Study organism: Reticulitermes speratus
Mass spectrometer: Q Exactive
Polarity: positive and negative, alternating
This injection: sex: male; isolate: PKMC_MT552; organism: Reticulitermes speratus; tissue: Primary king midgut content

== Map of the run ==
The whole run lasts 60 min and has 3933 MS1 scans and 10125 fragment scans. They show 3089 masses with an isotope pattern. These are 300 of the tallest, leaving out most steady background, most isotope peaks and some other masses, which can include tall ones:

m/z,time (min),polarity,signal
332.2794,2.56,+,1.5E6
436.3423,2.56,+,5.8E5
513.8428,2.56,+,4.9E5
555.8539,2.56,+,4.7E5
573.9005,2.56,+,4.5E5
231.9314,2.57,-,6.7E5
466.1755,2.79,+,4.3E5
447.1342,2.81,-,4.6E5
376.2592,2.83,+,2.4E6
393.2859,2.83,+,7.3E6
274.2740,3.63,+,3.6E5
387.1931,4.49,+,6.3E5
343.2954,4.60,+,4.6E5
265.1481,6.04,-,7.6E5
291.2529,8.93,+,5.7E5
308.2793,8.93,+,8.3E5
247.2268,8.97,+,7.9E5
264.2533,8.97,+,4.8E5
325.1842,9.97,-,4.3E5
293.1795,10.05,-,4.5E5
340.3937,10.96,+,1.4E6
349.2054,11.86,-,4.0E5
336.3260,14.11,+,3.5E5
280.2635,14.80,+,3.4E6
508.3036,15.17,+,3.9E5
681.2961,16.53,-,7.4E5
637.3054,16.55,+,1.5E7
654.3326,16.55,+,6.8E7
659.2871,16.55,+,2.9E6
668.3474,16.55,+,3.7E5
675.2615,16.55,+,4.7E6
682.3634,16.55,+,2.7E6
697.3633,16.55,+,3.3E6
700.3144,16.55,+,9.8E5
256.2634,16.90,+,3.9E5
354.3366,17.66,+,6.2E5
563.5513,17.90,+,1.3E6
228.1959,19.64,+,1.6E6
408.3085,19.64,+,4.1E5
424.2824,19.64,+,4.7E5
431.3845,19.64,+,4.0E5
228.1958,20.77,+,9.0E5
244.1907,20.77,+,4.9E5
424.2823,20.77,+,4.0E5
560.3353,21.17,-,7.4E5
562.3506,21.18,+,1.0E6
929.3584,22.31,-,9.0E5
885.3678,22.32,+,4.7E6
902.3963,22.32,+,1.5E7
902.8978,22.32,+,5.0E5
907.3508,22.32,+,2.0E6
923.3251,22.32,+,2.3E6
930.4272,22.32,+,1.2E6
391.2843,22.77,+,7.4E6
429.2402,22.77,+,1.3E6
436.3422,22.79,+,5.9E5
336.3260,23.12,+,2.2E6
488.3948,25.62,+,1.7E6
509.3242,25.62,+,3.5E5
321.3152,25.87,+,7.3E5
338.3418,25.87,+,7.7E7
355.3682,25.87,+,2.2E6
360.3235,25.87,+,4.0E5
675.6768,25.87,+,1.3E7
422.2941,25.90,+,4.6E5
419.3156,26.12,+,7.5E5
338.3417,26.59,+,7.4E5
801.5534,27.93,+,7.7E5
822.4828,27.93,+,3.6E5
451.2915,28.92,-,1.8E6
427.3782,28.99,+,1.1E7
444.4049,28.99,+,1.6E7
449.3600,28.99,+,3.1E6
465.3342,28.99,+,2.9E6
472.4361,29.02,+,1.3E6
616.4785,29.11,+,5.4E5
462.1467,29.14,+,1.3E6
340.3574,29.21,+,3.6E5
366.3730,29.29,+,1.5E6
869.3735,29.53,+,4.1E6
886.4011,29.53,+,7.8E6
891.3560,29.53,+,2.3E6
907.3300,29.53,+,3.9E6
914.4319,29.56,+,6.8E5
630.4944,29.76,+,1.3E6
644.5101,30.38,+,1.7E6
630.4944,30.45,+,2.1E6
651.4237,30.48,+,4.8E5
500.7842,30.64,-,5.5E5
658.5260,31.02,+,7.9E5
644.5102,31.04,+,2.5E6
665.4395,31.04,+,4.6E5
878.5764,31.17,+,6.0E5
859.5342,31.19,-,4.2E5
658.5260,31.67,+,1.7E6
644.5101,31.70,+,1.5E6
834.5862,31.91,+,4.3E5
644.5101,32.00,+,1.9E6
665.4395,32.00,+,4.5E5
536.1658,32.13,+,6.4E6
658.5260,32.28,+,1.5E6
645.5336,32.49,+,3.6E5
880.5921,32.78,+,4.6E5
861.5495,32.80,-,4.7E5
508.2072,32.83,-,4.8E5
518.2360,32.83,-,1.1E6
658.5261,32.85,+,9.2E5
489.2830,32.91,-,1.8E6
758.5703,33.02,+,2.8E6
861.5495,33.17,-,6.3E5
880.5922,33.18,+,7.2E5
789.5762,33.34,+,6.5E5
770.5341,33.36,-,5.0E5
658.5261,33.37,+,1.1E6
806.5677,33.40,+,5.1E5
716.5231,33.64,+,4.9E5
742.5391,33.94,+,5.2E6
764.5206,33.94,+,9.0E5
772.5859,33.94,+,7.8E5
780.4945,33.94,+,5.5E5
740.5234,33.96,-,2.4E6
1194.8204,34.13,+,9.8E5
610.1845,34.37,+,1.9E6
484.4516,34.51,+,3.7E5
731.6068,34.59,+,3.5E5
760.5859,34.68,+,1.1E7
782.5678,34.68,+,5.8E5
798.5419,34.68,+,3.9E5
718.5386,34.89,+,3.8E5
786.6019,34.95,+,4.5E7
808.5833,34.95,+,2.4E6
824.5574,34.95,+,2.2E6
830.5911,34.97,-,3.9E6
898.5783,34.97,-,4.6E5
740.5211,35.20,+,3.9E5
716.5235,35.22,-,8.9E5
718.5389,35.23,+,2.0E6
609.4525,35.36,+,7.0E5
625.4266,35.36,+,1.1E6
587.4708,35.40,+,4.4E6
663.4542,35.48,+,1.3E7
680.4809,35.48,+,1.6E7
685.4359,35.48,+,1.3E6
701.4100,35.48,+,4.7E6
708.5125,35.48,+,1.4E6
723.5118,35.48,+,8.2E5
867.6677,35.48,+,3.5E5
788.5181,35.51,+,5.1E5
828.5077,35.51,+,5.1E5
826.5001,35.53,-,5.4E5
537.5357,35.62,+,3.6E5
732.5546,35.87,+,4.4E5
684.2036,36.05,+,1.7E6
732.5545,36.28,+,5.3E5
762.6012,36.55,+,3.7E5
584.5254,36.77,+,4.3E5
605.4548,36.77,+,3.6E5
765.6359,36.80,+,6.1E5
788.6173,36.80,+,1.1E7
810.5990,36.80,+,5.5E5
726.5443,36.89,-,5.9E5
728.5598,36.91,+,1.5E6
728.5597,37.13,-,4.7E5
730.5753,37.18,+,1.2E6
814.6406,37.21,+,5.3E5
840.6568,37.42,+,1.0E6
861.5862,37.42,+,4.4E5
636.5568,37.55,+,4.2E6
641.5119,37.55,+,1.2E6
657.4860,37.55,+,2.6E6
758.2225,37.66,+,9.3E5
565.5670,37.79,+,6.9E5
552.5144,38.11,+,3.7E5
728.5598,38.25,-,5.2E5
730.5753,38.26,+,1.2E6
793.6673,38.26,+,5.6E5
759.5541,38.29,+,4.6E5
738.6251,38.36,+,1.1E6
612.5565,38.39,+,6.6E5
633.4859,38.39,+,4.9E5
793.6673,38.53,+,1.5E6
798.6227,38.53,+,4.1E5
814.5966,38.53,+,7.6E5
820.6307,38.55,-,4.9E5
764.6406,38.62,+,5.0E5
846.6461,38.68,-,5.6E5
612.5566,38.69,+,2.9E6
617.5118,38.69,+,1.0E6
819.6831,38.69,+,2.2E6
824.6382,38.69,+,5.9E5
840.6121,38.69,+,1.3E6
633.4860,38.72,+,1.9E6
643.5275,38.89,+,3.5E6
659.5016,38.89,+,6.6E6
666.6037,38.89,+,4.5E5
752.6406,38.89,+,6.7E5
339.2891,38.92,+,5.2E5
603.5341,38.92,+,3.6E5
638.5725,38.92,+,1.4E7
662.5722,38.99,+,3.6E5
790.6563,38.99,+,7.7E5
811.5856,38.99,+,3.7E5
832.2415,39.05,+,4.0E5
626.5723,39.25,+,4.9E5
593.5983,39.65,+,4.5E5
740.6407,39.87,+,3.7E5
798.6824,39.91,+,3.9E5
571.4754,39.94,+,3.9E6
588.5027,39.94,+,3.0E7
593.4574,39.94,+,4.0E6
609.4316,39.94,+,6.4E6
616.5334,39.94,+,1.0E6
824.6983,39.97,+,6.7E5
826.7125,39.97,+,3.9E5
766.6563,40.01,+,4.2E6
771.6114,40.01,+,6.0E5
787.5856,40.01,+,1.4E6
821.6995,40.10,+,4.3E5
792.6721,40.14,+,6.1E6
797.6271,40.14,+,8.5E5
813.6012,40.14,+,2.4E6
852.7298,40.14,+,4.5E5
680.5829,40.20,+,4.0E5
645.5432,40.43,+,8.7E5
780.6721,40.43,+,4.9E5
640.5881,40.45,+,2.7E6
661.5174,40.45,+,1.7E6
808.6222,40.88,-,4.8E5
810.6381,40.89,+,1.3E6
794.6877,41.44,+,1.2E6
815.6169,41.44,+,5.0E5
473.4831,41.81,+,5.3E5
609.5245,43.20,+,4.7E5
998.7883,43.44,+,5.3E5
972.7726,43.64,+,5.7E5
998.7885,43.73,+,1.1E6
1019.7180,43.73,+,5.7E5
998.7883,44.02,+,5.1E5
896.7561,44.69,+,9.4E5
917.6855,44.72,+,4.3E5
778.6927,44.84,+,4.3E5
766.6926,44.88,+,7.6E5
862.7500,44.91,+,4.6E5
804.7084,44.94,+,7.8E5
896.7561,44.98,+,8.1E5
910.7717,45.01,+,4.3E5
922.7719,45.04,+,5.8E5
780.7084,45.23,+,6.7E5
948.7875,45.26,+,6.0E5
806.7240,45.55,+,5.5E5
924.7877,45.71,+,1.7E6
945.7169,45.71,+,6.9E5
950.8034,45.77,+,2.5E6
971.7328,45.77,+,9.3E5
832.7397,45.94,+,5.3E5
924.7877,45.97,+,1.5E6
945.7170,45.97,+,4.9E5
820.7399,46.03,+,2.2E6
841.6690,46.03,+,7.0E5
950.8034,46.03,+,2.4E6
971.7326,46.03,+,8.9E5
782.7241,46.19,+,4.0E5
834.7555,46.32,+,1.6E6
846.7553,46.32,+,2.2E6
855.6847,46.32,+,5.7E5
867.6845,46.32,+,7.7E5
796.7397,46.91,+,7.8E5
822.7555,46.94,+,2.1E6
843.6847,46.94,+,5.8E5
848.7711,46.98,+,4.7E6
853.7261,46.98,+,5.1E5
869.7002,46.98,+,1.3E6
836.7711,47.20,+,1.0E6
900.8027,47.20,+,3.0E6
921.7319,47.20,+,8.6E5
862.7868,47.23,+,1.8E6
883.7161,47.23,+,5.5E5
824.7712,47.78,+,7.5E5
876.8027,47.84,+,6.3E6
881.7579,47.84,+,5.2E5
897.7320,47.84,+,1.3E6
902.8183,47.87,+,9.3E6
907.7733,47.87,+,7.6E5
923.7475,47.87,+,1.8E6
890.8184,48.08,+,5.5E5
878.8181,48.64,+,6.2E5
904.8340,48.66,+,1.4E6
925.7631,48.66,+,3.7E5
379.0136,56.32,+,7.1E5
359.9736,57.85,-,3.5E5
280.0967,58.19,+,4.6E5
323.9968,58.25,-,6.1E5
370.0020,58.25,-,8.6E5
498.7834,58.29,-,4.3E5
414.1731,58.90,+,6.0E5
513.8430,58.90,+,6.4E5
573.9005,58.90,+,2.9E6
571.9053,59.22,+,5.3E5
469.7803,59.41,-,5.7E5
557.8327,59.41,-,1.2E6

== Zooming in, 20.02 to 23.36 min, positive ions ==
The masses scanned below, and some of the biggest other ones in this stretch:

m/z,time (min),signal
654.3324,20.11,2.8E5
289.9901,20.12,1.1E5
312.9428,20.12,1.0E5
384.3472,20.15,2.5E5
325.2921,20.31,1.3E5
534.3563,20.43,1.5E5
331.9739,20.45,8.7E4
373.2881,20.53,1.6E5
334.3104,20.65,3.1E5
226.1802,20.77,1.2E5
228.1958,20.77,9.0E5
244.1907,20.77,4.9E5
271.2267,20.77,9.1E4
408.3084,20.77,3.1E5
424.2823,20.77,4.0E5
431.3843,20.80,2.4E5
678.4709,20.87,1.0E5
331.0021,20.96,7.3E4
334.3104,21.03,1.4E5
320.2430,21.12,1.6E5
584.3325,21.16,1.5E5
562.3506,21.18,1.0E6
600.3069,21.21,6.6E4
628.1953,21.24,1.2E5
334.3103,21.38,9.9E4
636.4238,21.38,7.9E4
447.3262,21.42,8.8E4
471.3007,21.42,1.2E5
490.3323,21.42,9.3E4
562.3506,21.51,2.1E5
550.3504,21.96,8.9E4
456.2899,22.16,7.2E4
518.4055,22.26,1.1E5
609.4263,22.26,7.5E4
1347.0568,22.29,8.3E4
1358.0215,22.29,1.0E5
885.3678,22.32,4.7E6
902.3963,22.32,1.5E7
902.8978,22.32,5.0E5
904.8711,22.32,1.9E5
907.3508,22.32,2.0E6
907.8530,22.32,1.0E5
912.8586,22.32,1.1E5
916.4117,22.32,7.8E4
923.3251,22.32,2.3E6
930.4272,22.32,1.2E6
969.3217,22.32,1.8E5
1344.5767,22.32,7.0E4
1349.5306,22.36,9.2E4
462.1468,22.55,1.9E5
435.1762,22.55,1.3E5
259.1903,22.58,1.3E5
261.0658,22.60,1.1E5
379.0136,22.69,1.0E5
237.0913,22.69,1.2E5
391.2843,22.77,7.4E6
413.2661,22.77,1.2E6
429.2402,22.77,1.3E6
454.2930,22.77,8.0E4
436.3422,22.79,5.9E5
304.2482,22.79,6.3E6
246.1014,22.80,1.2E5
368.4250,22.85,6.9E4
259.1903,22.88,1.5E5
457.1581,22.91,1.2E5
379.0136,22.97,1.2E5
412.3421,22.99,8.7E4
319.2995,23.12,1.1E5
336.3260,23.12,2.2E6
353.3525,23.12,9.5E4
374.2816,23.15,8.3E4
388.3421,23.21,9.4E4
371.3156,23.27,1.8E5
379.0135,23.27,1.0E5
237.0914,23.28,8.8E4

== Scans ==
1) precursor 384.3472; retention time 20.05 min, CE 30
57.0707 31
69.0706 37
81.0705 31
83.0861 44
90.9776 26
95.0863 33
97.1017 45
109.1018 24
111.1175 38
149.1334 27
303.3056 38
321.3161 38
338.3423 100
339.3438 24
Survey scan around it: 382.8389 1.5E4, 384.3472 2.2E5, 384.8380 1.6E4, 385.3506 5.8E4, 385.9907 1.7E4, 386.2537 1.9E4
Likely formula C23H45NO3 ([M+H]+, ion C23H46NO3+).
Assigned peaks:
m/z 57.0707 C4H9+
m/z 69.0706 C5H9+
m/z 81.0705 C6H9+
m/z 83.0861 C6H11+
m/z 95.0863 C7H11+
m/z 97.1017 C7H13+
m/z 109.1018 C8H13+
m/z 111.1175 C8H15+
m/z 149.1334 C11H17+
m/z 303.3056 C22H39+
m/z 321.3161 C22H41O+ loss of CH5NO2
m/z 338.3423 C22H44NO+ loss of CH2O2

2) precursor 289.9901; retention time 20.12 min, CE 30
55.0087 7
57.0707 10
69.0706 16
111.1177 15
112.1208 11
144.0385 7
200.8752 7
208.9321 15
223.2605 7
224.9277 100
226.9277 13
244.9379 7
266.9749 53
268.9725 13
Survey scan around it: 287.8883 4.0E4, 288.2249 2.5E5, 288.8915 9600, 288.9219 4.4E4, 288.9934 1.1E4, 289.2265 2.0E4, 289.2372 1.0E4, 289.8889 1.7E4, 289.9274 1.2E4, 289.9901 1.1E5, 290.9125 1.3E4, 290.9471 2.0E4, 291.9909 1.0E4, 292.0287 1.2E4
Likely inorganic or metal-containing ion.

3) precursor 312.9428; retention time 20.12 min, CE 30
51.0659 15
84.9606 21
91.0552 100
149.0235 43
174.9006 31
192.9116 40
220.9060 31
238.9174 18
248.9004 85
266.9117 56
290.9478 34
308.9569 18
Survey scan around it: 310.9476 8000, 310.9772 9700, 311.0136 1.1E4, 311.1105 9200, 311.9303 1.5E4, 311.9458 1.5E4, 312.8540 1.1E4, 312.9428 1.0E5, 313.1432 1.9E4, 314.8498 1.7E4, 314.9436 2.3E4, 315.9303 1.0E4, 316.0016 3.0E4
Likely inorganic or metal-containing ion.

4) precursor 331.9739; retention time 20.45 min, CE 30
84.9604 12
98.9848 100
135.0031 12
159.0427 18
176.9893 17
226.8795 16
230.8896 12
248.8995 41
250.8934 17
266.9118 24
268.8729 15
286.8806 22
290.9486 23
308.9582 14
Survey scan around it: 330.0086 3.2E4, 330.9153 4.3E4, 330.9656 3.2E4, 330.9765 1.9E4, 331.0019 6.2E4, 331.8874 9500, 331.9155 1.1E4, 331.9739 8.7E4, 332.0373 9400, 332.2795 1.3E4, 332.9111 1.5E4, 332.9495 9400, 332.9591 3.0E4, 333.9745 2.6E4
Likely inorganic or metal-containing ion.

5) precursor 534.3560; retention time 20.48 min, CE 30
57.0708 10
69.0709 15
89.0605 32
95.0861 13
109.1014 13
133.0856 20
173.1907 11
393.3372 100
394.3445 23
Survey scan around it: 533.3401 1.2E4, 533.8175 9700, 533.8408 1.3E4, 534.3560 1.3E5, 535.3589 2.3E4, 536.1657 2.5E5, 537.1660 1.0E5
LPE 22:2, C27H52NO7P, [M+H]+; lysophosphatidylethanolamine by its class-specific fragments.
Assigned peaks:
m/z 57.0708 C4H9+
m/z 69.0709 C5H9+
m/z 95.0861 C7H11+
m/z 109.1014 C8H13+
m/z 173.1907 C11H25O+
m/z 393.3372 C25H45O3+ loss of C2H8NO4P
m/z 394.3445 C21H49NO3P+ loss of C6H4O4

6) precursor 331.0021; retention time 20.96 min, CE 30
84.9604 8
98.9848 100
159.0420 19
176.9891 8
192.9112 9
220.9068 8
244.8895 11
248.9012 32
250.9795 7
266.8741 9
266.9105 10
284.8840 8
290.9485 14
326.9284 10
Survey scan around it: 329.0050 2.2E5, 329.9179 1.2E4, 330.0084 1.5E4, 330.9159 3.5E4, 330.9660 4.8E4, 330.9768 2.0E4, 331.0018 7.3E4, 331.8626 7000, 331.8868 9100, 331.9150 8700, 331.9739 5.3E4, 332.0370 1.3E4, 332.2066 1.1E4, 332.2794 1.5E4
Likely inorganic or metal-containing ion. The spectrum may be mixed.

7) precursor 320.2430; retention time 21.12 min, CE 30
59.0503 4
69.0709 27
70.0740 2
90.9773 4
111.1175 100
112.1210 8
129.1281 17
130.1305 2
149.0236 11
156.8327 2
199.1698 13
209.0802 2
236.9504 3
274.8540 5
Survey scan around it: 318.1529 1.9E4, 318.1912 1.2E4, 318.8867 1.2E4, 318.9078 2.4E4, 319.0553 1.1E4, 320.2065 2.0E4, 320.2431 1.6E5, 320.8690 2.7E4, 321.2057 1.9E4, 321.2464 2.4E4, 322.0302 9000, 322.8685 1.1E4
Tentative formulas, best first: C16H34NO5+, score 0.83. Under C16H34NO5+: fragment formulas: 199.1698 C12H23O2+, 129.1281 C8H17O+, 111.1175 C8H15+, 69.0709 C5H9+. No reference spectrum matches.

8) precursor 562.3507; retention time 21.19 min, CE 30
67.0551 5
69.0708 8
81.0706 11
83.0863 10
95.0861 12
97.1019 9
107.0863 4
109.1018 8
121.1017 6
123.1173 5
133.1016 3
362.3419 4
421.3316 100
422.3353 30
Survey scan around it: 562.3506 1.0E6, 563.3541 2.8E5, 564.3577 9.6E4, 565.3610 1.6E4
Ion formula C28H53NO8P+; adduct and structure open.
Assigned peaks:
m/z 67.0551 C5H7+
m/z 69.0708 C5H9+
m/z 81.0706 C6H9+
m/z 83.0863 C6H11+
m/z 95.0861 C7H11+
m/z 97.1019 C7H13+
m/z 109.1018 C8H13+
m/z 121.1017 C9H13+
m/z 123.1173 C9H15+
m/z 362.3419 C24H44NO+
m/z 421.3316 C26H45O4+ loss of C2H8NO4P

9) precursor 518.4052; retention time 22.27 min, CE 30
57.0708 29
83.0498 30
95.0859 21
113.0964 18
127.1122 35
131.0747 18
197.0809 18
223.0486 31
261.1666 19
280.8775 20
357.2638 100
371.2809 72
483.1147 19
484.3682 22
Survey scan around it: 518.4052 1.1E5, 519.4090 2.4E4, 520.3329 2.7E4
Tentative composition C28H56NO7+.
Assigned peaks:
m/z 57.0708 C4H9+
m/z 83.0498 C5H7O+
m/z 95.0859 C7H11+
m/z 113.0964 C7H13O+
m/z 127.1122 C8H15O+
m/z 197.0809 C10H13O4+
m/z 357.2638 C20H37O5+ loss of C8H19NO2
m/z 371.2809 C21H39O5+ loss of C7H17NO2

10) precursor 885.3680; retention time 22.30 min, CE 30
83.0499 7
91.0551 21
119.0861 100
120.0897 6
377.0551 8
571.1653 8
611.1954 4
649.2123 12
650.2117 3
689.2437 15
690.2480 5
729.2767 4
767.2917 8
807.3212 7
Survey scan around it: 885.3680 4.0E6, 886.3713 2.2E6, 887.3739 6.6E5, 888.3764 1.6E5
[M+H]+ of C53H58O8P2; best candidate, uncertain: CC(C)(c1ccccc1)c1ccc(OP2(=O)OCC3(CO2)COP(=O)(Oc2ccc(C(C)(C)c4ccccc4)cc2C(C)(C)c2ccccc2)OC3)c(C(C)(C)c2ccccc2)c1. This scan alone may not settle the call.
Possible structures for C53H58O8P2 [M+H]+ (probability):
CC(C)(c1ccccc1)c1ccc(OP2(=O)OCC3(CO2)COP(=O)(Oc2ccc(C(C)(C)c4ccccc4)cc2C(C)(C)c2ccccc2)OC3)c(C(C)(C)c2ccccc2)c1, p=0.52
other, p=0.48
Assigned peaks:
m/z 83.0499 C5H7O+
m/z 91.0551 C7H7+
m/z 119.0861 C9H11+
m/z 377.0551 C14H19O8P2+
m/z 571.1653 C29H33O8P2+
m/z 649.2123 C35H39O8P2+
m/z 689.2437 C38H43O8P2+ loss of C15H16
m/z 767.2917 C44H49O8P2+ loss of C9H10
m/z 807.3212 C47H53O8P2+ loss of C6H6

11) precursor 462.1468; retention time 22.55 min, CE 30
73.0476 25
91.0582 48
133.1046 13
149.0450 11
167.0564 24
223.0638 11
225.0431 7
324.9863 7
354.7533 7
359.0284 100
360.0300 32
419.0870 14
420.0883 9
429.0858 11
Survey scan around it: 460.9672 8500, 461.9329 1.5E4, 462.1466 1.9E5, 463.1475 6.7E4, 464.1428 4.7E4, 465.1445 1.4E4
Likely siloxane background ion.

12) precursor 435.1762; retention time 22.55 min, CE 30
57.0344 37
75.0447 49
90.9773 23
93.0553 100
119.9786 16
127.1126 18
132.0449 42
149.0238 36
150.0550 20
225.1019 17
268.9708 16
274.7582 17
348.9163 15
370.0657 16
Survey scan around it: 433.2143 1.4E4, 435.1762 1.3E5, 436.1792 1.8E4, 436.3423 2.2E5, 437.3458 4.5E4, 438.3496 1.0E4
Tentative composition C21H27N2O8+. Another ion of the same compound would help confirm this.
Assigned peaks:
m/z 57.0344 C3H5O+
m/z 75.0447 C3H7O2+
m/z 93.0553 C3H9O3+
m/z 127.1126 C8H15O+
m/z 132.0449 C8H6NO+
m/z 149.0238 C8H5O3+
m/z 150.0550 C8H8NO2+
m/z 225.1019 C14H13N2O+

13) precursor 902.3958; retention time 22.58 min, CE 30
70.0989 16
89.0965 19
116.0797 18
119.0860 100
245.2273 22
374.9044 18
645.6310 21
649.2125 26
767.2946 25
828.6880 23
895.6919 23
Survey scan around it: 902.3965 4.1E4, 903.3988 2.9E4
This mass peaks at the same time as that of scan 10, and together they fit one molecule, C53H58O8P2, as [M+H]+ there and [M+NH4]+ here. Going by this scan only: No confident formula. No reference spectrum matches.

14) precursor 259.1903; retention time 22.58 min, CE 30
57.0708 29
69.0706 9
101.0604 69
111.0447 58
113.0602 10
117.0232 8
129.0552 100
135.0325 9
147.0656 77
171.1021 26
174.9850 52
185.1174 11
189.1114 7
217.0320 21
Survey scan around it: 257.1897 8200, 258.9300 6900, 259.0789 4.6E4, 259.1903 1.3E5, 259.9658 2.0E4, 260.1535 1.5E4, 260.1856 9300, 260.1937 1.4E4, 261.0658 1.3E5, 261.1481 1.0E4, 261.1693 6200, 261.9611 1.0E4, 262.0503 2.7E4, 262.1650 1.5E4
[M+H]+ of C14H26O4; best candidate, uncertain: dibutyladipate, CCCCOC(=O)CCCCC(=O)OCCCC.
Possible structures for C14H26O4 [M+H]+ (probability):
dibutyladipate, CCCCOC(=O)CCCCC(=O)OCCCC, p=0.55
Diisobutyl adipate, CC(C)COC(=O)CCCCC(=O)OCC(C)C, p=0.19
other, p=0.26
Assigned peaks:
m/z 57.0708 C4H9+
m/z 69.0706 C5H9+ loss of C9H18O4
m/z 101.0604 C5H9O2+ loss of C9H18O2
m/z 111.0447 C6H7O2+
m/z 113.0602 C6H9O2+ loss of C8H18O2
m/z 129.0552 C6H9O3+ loss of C8H18O
m/z 147.0656 C6H11O4+ loss of C8H16
m/z 171.1021 C9H15O3+ loss of C5H12O
m/z 185.1174 C10H17O3+ loss of C4H10O

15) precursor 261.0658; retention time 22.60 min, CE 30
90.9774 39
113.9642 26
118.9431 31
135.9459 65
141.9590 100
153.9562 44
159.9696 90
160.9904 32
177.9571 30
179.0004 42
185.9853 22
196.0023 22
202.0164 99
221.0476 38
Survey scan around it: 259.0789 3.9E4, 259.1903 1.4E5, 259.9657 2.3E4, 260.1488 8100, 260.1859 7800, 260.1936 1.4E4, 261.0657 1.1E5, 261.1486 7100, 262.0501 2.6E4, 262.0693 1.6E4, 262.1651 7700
Likely iron adduct ion: FeC9H19NO4+.

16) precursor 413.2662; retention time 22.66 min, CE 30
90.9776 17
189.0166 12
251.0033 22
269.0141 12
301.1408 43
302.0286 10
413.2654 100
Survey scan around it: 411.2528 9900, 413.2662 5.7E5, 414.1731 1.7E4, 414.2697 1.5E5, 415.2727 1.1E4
Tentative composition C24H38NaO4+.

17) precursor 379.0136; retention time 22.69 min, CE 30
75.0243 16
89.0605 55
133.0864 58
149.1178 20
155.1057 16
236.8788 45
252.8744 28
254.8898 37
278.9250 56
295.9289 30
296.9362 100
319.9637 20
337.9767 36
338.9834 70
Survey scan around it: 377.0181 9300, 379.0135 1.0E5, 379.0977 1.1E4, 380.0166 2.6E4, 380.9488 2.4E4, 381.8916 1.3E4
Likely inorganic or metal-containing ion.

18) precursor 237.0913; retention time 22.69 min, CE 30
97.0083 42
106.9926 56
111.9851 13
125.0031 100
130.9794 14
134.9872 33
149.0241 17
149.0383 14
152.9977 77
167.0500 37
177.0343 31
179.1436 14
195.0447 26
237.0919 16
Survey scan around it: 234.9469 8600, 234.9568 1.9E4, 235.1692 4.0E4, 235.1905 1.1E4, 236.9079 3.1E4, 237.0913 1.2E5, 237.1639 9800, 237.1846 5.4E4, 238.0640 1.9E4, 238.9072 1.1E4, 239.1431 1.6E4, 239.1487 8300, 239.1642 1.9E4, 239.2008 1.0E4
Precursor loses C3H6 to 195.0447. No confident formula. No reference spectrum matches.

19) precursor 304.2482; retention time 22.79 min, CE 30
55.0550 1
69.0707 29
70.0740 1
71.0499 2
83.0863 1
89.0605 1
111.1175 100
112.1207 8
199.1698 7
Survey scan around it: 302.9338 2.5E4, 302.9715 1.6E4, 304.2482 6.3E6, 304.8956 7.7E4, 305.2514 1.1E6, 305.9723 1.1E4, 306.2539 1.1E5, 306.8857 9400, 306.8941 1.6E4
Likely 2,2,4-Trimethyl-1,3-pentadienol diisobutyrate, CC(C)C(=O)OCC(C)(C)C(OC(=O)C(C)C)C(C)C (C16H30O4, [M+NH4]+). Likely class: Carboxylic acids and derivatives.
Possible structures for C16H30O4 [M+NH4]+ (probability):
2,2,4-Trimethyl-1,3-pentadienol diisobutyrate, CC(C)C(=O)OCC(C)(C)C(OC(=O)C(C)C)C(C)C, p=0.87
(3-butanoyloxy-2,2,4-trimethylpentyl) butanoate, CCCC(=O)OCC(C)(C)C(OC(=O)CCC)C(C)C, p=0.04
other, p=0.09
Assigned peaks:
m/z 69.0707 C5H9+
m/z 111.1175 C8H15+ loss of C8H19NO4
m/z 199.1698 C12H23O2+ loss of C4H11NO2

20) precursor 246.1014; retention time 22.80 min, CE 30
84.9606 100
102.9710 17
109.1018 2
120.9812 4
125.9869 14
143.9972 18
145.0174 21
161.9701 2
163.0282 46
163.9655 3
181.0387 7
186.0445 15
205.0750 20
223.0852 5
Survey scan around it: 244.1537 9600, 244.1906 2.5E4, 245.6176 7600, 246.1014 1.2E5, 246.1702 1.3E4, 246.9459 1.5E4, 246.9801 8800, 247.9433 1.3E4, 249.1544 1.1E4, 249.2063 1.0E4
Likely calcium adduct ion: CaC9H20NO4+.

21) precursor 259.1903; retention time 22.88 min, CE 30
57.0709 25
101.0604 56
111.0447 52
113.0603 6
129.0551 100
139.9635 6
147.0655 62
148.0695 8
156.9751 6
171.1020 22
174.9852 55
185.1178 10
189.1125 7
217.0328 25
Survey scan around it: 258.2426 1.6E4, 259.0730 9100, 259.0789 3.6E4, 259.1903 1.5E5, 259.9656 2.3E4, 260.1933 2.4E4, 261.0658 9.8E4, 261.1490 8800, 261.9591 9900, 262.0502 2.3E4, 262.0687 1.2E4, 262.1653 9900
[M+H]+ of C14H26O4; best candidate, uncertain: dibutyladipate, CCCCOC(=O)CCCCC(=O)OCCCC.
Possible structures for C14H26O4 [M+H]+ (probability):
dibutyladipate, CCCCOC(=O)CCCCC(=O)OCCCC, p=0.54
Diisobutyl adipate, CC(C)COC(=O)CCCCC(=O)OCC(C)C, p=0.19
other, p=0.27
Assigned peaks:
m/z 57.0709 C4H9+
m/z 101.0604 C5H9O2+ loss of C9H18O2
m/z 111.0447 C6H7O2+
m/z 113.0603 C6H9O2+ loss of C8H18O2
m/z 129.0551 C6H9O3+ loss of C8H18O
m/z 147.0655 C6H11O4+ loss of C8H16
m/z 171.1020 C9H15O3+ loss of C5H12O
m/z 185.1178 C10H17O3+ loss of C4H10O
m/z 189.1125 C9H17O4+ loss of C5H10

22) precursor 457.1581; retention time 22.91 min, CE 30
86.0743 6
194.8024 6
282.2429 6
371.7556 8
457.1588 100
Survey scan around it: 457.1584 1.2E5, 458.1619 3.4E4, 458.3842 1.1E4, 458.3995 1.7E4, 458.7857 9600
Ion formula C21H26N2NaO8+; adduct and structure open. Another ion of the same compound would help confirm this.

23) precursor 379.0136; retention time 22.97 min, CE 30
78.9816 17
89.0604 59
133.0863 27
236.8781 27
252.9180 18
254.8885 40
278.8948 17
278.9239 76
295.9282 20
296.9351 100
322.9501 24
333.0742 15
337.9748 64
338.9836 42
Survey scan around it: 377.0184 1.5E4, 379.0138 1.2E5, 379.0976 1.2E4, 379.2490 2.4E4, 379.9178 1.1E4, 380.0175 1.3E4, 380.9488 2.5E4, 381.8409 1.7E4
Likely inorganic or metal-containing ion.

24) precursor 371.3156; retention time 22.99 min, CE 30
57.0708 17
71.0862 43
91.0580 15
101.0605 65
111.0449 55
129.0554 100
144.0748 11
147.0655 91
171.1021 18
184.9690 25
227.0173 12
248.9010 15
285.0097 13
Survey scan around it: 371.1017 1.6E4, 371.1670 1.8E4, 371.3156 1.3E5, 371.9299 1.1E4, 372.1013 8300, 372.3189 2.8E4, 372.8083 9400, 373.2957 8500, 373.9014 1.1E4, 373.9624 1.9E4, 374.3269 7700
Likely Di(2-ethylhexyl) adipate, CCCCC(CC)COC(=O)CCCCC(=O)OCC(CC)CCCC (C22H42O4, [M+H]+).
Possible structures for C22H42O4 [M+H]+ (probability):
Di(2-ethylhexyl) adipate, CCCCC(CC)COC(=O)CCCCC(=O)OCC(CC)CCCC, p=0.86
other, p=0.14
Assigned peaks:
m/z 57.0708 C4H9+
m/z 71.0862 C5H11+
m/z 101.0605 C5H9O2+
m/z 111.0449 C6H7O2+
m/z 129.0554 C6H9O3+
m/z 147.0655 C6H11O4+
m/z 171.1021 C9H15O3+

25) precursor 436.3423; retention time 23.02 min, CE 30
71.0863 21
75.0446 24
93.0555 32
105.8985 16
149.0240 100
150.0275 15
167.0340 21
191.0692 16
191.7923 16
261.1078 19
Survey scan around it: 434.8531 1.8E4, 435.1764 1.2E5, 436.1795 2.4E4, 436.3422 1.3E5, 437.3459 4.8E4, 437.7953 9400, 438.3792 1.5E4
Tentative composition C26H46NO4+. Likely class: Benzene and substituted derivatives.
Possible structures for C26H42O4 [M+NH4]+ (probability):
Dinonyl phthalate, CCCCCCCCCOC(=O)c1ccccc1C(=O)OCCCCCCCCC, p=0.11
Di(2,6-dimethyl-4-heptyl) phthalate, CC(C)CC(CC(C)C)OC(=O)c1ccccc1C(=O)OC(CC(C)C)CC(C)C, p=0.03
other, p=0.86
Assigned peaks:
m/z 71.0863 C5H11+
m/z 75.0446 C3H7O2+
m/z 93.0555 C3H9O3+
m/z 149.0240 C8H5O3+
m/z 167.0340 C8H7O4+

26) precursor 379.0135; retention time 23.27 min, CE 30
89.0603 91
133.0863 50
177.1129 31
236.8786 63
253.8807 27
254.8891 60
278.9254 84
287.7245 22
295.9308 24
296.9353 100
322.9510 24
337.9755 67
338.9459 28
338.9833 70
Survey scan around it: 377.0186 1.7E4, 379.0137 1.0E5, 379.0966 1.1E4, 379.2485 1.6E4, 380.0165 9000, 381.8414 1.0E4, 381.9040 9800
Likely inorganic or metal-containing ion.

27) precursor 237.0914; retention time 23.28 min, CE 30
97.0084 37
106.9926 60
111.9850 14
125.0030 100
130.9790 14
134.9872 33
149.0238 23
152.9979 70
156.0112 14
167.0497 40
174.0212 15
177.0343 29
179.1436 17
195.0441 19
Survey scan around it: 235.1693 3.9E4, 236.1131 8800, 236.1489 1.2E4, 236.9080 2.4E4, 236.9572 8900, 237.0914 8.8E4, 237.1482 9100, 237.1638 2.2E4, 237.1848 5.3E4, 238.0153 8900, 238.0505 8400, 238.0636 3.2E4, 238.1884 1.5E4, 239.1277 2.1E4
No confident formula. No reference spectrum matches. The spectrum may be mixed.

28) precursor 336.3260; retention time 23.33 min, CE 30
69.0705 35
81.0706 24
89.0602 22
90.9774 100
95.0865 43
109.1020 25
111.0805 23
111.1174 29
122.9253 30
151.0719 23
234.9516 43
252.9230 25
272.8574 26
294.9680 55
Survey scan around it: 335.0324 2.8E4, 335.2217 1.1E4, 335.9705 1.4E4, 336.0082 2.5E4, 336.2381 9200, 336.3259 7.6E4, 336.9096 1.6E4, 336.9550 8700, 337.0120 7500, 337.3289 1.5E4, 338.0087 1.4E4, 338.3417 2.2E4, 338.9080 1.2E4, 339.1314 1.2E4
Tentative composition C22H42NO+. Another ion of the same compound would help confirm this. Some main peaks are unassigned, so the spectrum may be mixed. The spectrum may be mixed.

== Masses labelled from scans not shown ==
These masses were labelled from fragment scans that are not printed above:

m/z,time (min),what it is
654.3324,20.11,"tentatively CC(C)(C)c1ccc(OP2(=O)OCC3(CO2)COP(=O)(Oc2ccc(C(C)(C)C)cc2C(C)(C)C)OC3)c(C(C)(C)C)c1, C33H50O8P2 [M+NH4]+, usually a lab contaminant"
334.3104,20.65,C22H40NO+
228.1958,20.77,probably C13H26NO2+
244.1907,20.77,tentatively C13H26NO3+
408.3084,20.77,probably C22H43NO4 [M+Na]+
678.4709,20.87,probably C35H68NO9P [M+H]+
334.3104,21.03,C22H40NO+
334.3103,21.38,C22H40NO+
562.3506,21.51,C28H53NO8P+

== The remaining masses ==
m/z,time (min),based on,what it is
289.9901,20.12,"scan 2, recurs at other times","probably an inorganic or metal-containing ion (perhaps background, or a peak's tail)"
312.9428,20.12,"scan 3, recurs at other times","probably an inorganic or metal-containing ion (perhaps background, or a peak's tail)"
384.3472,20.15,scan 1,probably C23H45NO3 [M+H]+
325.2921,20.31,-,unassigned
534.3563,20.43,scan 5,"LPE 22:2, C27H52NO7P [M+H]+"
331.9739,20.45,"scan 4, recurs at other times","probably an inorganic or metal-containing ion (perhaps background, or a peak's tail)"
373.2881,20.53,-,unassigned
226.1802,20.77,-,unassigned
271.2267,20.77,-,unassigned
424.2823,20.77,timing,probably [M+K]+ of the molecule that gives 408.3084 (C22H43NO4)
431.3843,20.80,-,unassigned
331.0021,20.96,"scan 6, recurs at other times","probably an inorganic or metal-containing ion (perhaps background, or a peak's tail)"
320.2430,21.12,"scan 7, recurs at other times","unassigned (perhaps background, or a peak's tail)"
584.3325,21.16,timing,probably [M+Na]+ of the molecule that gives 562.3506 (C28H52NO8P)
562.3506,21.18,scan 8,"C28H53NO8P+, which with 584.3325 and 600.3069 fits [M+H]+ of C28H52NO8P"
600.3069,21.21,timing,probably [M+K]+ of the molecule that gives 562.3506 (C28H52NO8P)
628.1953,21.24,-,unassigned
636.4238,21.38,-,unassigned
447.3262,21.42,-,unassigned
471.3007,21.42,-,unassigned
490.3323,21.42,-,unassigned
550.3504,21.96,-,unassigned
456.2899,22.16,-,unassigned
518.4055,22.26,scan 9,tentatively C28H56NO7+
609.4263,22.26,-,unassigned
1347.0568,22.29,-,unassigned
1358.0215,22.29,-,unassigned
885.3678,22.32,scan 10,"tentatively CC(C)(c1ccccc1)c1ccc(OP2(=O)OCC3(CO2)COP(=O)(Oc2ccc(C(C)(C)c4ccccc4)cc2C(C)(C)c2ccccc2)OC3)c(C(C)(C)c2ccccc2)c1, C53H58O8P2 [M+H]+, usually a lab contaminant"
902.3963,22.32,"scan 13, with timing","probably [M+NH4]+ of the molecule that gives 885.3678 (C53H58O8P2), usually a lab contaminant"
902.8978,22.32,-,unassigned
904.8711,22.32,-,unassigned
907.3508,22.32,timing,"probably [M+Na]+ of the molecule that gives 885.3678 (C53H58O8P2), usually a lab contaminant"
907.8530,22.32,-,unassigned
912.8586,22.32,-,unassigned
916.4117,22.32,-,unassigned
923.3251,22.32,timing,"probably [M+K]+ of the molecule that gives 885.3678 (C53H58O8P2), usually a lab contaminant"
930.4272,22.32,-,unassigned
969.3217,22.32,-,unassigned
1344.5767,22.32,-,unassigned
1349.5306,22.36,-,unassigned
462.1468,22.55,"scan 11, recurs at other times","probably a siloxane background ion (perhaps background, or a peak's tail)"
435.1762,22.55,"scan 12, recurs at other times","tentatively C21H27N2O8+ (perhaps background, or a peak's tail)"
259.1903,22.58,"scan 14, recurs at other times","tentatively dibutyladipate, C14H26O4 [M+H]+, usually a lab contaminant (perhaps background, or a peak's tail)"
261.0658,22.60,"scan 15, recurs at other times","probably an iron adduct ion (perhaps background, or a peak's tail)"
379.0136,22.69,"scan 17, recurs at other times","probably an inorganic or metal-containing ion (perhaps background, or a peak's tail)"
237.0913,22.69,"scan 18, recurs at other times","unassigned (perhaps background, or a peak's tail)"
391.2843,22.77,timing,probably [M+H]+ of the molecule that gives 413.2661 (tentatively C24H38O4)
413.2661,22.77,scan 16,"tentatively C24H38NaO4+, which with 391.2843 and 429.2402 fits [M+Na]+ of C24H38O4"
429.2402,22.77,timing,probably [M+K]+ of the molecule that gives 413.2661 (tentatively C24H38O4)
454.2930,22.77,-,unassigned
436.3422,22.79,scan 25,tentatively C26H46NO4+
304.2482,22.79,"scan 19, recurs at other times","likely 2,2,4-Trimethyl-1,3-pentadienol diisobutyrate, C16H30O4 [M+NH4]+, usually a lab contaminant (perhaps background, or a peak's tail)"
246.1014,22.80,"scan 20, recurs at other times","probably a calcium adduct ion (perhaps background, or a peak's tail)"
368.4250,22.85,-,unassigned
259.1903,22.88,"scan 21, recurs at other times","tentatively dibutyladipate, C14H26O4 [M+H]+, usually a lab contaminant (perhaps background, or a peak's tail)"
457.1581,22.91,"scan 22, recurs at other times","probably C21H26N2NaO8+ (perhaps background, or a peak's tail)"
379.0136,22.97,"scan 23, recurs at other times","probably an inorganic or metal-containing ion (perhaps background, or a peak's tail)"
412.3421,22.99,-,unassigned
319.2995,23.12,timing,probably [M+H-NH3]+ of the molecule that gives 336.3260 (tentatively C22H41NO)
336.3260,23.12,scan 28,"tentatively C22H42NO+ (the spectrum may be mixed), which with 353.3525, 374.2816 and 319.2995 fits [M+H]+ of C22H41NO"
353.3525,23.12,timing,probably [M+NH4]+ of the molecule that gives 336.3260 (tentatively C22H41NO)
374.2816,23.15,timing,probably [M+K]+ of the molecule that gives 336.3260 (tentatively C22H41NO)
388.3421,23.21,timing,"probably [M+NH4]+ of the molecule that gives 371.3156 (likely Di(2-ethylhexyl) adipate), usually a lab contaminant"
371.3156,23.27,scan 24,"likely Di(2-ethylhexyl) adipate, C22H42O4 [M+H]+, usually a lab contaminant"
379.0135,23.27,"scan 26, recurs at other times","probably an inorganic or metal-containing ion (perhaps background, or a peak's tail)"
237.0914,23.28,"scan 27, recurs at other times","unassigned (perhaps background, or a peak's tail)"

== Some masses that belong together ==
- At 20.77 min, 2 masses probably come from one molecule, C22H43NO4: 408.3084 [M+Na]+ and 424.2823 [M+K]+.
- At 21.18 min, 3 masses probably come from one molecule, C28H52NO8P: 562.3506 [M+H]+, 584.3325 [M+Na]+ and 600.3069 [M+K]+.
- At 22.32 min, 4 masses probably come from one molecule, tentatively CC(C)(c1ccccc1)c1ccc(OP2(=O)OCC3(CO2)COP(=O)(Oc2ccc(C(C)(C)c4ccccc4)cc2C(C)(C)c2ccccc2)OC3)c(C(C)(C)c2ccccc2)c1 (C53H58O8P2), usually a lab contaminant: 885.3678 [M+H]+, 907.3508 [M+Na]+, 902.3963 [M+NH4]+ and 923.3251 [M+K]+.
- At 22.77 min, 3 masses probably come from one molecule, C24H38O4: 413.2661 [M+Na]+, 391.2843 [M+H]+ and 429.2402 [M+K]+.
- At 23.12 min, 4 masses probably come from one molecule, C22H41NO: 336.3260 [M+H]+, 353.3525 [M+NH4]+, 374.2816 [M+K]+ and 319.2995 [M+H-NH3]+.
- At 23.27 min, 2 masses probably come from one molecule, likely Di(2-ethylhexyl) adipate (C22H42O4), usually a lab contaminant: 371.3156 [M+H]+ and 388.3421 [M+NH4]+.